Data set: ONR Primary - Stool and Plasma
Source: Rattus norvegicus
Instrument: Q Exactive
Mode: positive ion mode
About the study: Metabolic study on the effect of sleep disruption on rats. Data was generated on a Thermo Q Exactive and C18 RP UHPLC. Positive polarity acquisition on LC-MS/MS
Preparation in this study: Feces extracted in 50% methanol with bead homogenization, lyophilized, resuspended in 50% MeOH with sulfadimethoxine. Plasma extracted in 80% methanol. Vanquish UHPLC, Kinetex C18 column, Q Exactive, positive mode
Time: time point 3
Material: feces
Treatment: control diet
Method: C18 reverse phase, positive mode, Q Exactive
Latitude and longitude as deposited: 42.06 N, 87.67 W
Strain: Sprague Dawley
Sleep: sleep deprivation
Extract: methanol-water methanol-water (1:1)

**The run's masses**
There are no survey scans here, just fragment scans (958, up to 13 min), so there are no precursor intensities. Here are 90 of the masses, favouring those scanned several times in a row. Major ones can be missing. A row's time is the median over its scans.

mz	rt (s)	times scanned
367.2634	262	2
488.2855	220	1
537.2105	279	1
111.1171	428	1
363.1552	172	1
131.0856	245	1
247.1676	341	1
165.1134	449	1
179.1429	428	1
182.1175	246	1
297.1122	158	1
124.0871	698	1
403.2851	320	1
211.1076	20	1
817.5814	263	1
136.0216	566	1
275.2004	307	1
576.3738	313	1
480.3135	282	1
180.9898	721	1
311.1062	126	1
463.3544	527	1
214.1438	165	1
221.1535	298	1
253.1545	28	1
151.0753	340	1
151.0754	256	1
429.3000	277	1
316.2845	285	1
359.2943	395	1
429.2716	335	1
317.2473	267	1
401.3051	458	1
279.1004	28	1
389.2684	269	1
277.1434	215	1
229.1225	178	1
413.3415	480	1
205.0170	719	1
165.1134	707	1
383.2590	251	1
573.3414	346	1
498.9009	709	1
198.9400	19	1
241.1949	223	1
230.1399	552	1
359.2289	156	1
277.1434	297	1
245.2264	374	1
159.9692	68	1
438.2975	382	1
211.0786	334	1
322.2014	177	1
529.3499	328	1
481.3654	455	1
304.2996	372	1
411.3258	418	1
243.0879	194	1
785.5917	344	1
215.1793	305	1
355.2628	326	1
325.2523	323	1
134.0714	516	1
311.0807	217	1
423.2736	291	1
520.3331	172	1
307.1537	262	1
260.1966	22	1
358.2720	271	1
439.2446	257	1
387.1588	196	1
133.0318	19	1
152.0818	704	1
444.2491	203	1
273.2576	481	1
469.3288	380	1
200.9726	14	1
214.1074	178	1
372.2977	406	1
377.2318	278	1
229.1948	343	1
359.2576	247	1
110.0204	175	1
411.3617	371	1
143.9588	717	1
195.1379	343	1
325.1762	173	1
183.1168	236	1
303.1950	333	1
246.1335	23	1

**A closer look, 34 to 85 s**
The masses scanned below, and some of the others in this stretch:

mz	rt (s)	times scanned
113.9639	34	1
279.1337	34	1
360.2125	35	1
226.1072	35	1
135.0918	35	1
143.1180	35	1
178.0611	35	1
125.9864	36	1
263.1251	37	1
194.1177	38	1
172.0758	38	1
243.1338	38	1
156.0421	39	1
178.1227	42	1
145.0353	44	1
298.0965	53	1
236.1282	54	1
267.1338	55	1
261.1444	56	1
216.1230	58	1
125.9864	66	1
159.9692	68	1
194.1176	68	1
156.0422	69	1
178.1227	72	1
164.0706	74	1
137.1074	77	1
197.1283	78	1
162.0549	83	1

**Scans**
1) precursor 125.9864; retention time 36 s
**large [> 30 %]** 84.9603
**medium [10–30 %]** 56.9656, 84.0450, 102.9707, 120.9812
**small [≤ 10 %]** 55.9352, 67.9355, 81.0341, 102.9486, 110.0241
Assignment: Reads as calcium adduct ion (CaC3H4NO2+).

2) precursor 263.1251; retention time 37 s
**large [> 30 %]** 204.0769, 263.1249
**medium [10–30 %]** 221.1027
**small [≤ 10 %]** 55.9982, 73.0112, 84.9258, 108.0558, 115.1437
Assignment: Ion formula probably C13H20NaO4+. This ion alone may not settle the call.
Assigned peaks: 263.1249 = C13H20NaO4+ (precursor) | 204.0769 = C10H13NaO3+•

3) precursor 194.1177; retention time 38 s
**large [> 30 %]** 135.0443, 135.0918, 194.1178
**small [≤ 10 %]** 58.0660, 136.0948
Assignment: Ion formula probably C11H16NO2+.

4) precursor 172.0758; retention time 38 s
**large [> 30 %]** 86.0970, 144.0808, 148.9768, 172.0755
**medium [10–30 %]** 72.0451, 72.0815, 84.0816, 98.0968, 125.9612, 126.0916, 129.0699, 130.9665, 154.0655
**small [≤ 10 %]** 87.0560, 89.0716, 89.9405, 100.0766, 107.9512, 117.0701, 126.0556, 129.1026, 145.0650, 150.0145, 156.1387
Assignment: Composition C11H10NO+; not identified further.

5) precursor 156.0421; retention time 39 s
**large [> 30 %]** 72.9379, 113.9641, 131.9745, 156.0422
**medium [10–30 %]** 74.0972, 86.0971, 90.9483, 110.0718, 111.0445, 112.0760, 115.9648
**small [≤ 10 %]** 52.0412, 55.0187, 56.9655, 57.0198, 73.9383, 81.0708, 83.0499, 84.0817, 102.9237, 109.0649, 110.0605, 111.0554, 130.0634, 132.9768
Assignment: Low-mass fragments fit 111.0445 C6H7O2+.

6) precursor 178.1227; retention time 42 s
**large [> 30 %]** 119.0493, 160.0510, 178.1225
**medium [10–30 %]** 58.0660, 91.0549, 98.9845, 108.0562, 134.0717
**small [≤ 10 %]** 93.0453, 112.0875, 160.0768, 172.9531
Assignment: Ion C11H16NO+, likely [M+H]+ of C11H15NO; structure open.

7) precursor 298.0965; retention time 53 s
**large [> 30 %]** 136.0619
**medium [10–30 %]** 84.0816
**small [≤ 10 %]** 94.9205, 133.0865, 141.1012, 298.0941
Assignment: [M+H]+ of C11H15N5O3S; a weak lead is 5'-methylthioadenosine, CSCC1OC(n2cnc3c(N)ncnc32)C(O)C1O or something close to it.
Candidates for C11H15N5O3S [M+H]+, with the chance of each: 5'-methylthioadenosine, CSCC1OC(n2cnc3c(N)ncnc32)C(O)C1O 0.24 | none of these 0.76
Assigned peaks: 136.0619 = C5H6N5+ | 84.0816 = C5H10N+

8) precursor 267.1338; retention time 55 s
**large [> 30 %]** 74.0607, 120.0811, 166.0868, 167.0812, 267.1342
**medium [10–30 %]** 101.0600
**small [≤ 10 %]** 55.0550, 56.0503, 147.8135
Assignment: [M+H]+ of C13H18N2O4; a weak lead is H-Thr-Phe-OH, CC(O)C(N)C(=O)NC(Cc1ccccc1)C(=O)O or something close to it. Likely class: Carboxylic acids and derivatives.
Assigned peaks: 267.1342 = C13H19N2O4+ (precursor) | 167.0812 = C8H11N2O2+ | 166.0868 = C9H12NO2+ | 120.0811 = C8H10N+ | 101.0600 = C5H9O2+ | 74.0607 = C3H8NO+ | 56.0503 = C3H6N+ | 55.0550 = C4H7+

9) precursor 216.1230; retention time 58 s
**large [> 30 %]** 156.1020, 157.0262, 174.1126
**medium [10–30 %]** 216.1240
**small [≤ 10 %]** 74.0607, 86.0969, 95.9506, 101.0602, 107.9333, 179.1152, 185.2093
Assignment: Ion formula probably C10H18NO4+.
Assigned peaks: 216.1240 = C10H18NO4+ (precursor) | 174.1126 = C8H16NO3+ (loss of C2H2O) | 156.1020 = C8H14NO2+ (loss of C2H4O2) | 101.0602 = C5H9O2+ | 86.0969 = C5H12N+ | 74.0607 = C3H8NO+

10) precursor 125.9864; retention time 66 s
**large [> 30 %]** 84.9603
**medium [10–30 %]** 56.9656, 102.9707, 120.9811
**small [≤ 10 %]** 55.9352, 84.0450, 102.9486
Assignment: Reads as calcium adduct ion (CaC3H4NO2+).

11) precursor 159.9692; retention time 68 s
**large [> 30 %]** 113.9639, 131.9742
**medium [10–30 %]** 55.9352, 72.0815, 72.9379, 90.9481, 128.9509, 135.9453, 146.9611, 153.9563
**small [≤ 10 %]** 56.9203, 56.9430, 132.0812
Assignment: Reads as inorganic or metal-containing ion.

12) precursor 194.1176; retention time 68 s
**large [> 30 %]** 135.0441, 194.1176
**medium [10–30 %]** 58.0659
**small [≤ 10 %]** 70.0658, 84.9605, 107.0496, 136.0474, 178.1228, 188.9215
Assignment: [M]+ of C11H16NO2; best candidate, uncertain: (4-carboxyphenyl)methyl-trimethylazanium, C[N+](C)(C)Cc1ccc(C(=O)O)cc1.
Candidates for C11H16NO2 [M]+, with the chance of each: (4-carboxyphenyl)methyl-trimethylazanium, C[N+](C)(C)Cc1ccc(C(=O)O)cc1 0.57 | (3-carboxyphenyl)methyl-trimethylazanium, C[N+](C)(C)Cc1cccc(C(=O)O)c1 0.06 | none of these 0.37
Assigned peaks: 194.1176 = C11H16NO2+ (precursor) | 135.0441 = C8H7O2+ (loss of C3H9N) | 70.0658 = C4H8N+ | 58.0659 = C3H8N+

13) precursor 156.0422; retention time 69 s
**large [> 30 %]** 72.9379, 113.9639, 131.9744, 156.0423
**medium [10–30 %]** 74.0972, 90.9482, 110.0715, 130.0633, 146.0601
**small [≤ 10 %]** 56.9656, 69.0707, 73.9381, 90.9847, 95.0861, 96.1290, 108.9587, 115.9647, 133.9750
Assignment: No annotation.

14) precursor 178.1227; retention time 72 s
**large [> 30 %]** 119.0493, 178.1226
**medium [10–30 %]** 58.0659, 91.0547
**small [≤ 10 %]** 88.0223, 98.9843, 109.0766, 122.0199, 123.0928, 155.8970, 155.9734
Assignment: Ion C11H16NO+, likely [M+H]+ of C11H15NO; structure open. A better scan would help confirm this.
Assigned peaks: 178.1226 = C11H16NO+ (precursor) | 119.0493 = C8H7O+ (loss of C3H9N) | 91.0547 = C7H7+ (loss of C4H9NO) | 58.0659 = C3H8N+

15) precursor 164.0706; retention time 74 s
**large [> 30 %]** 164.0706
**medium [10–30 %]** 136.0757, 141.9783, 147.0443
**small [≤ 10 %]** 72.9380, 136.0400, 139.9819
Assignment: Ion C9H10NO2+, likely [M+H]+ of C9H9NO2; structure open.
Candidates for C9H9NO2 [M+H]+, with the chance of each: 2-amino-3-prop-2-enylcyclohexa-2,5-diene-1,4-dione, C=CCC1=C(N)C(=O)C=CC1=O 0.17 | 3,4-dihydro-2H-pyrano[3,2-c]pyridine-8-carbaldehyde, O=Cc1cncc2c1OCCC2 0.07 | 6-hydroxy-8,8a-dihydro-1H-quinolin-2-one, O=C1C=CC2=CC(O)=CCC2N1 0.06 | none of these 0.70
Assigned peaks: 164.0706 = C9H10NO2+ (precursor) | 147.0443 = C9H7O2+ (loss of NH3) | 136.0757 = C8H10NO+ (loss of CO) | 136.0400 = C7H6NO2+ (loss of C2H4)

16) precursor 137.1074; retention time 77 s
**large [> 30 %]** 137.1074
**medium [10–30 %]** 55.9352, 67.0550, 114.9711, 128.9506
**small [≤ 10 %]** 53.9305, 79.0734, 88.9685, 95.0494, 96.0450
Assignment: Ion formula probably C8H13N2+. Possibly formed in the source.

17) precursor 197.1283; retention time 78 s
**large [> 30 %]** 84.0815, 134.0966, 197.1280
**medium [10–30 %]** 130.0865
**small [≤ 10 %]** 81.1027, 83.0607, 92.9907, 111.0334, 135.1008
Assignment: [M+H]+ of C10H16N2O2, probably alpha-Amino-1H-pyrrole-1-hexanoic acid, NC(CCCCn1cccc1)C(=O)O. Likely class: Carboxylic acids and derivatives.
Candidates for C10H16N2O2 [M+H]+, with the chance of each: alpha-Amino-1H-pyrrole-1-hexanoic acid, NC(CCCCn1cccc1)C(=O)O 0.70 | none of these 0.30
Assigned peaks: 197.1280 = C10H17N2O2+ (precursor) | 134.0966 = C9H12N+ (loss of CH5NO2) | 130.0865 = C6H12NO2+ from *CCCCC(N)C(=O)O | 84.0815 = C5H10N+ | 83.0607 = C4H7N2+

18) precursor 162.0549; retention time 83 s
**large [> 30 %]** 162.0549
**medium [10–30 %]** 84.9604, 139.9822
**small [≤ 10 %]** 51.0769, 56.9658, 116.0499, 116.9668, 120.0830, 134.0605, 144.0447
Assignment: Ion formula probably C9H8NO2+.

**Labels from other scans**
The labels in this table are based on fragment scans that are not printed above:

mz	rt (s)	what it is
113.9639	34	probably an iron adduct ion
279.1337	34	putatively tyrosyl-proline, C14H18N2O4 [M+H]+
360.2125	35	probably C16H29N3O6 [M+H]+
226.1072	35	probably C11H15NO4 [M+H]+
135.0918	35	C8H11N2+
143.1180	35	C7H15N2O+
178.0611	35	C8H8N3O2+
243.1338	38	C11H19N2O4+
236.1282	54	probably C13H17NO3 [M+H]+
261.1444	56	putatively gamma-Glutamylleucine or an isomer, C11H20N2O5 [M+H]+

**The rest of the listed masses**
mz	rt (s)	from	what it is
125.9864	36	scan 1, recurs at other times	probably a calcium adduct ion (perhaps background, or a peak's tail)
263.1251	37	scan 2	tentatively C13H20NaO4+
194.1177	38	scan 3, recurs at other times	tentatively C11H16NO2+ (perhaps background, or a peak's tail)
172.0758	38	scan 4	probably C11H10NO+
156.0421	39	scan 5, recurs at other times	unknown (perhaps background, or a peak's tail)
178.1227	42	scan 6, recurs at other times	probably C11H15NO [M+H]+ (perhaps background, or a peak's tail)
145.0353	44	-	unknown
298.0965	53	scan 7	tentatively 5'-methylthioadenosine or an isomer, C11H15N5O3S [M+H]+
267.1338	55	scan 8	tentatively H-Thr-Phe-OH or an isomer, C13H18N2O4 [M+H]+
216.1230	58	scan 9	tentatively C10H18NO4+
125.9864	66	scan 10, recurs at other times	probably a calcium adduct ion (perhaps background, or a peak's tail)
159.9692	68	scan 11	probably an inorganic or metal-containing ion
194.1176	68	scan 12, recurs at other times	tentatively (4-carboxyphenyl)methyl-trimethylazanium, C11H16NO2 [M]+, usually a lab contaminant (perhaps background, or a peak's tail)
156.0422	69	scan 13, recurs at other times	unknown (perhaps background, or a peak's tail)
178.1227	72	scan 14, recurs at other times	probably C11H15NO [M+H]+ (perhaps background, or a peak's tail)
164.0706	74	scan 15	probably C9H9NO2 [M+H]+
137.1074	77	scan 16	tentatively C8H13N2+
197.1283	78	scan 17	likely alpha-Amino-1H-pyrrole-1-hexanoic acid, C10H16N2O2 [M+H]+
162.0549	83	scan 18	tentatively C9H8NO2+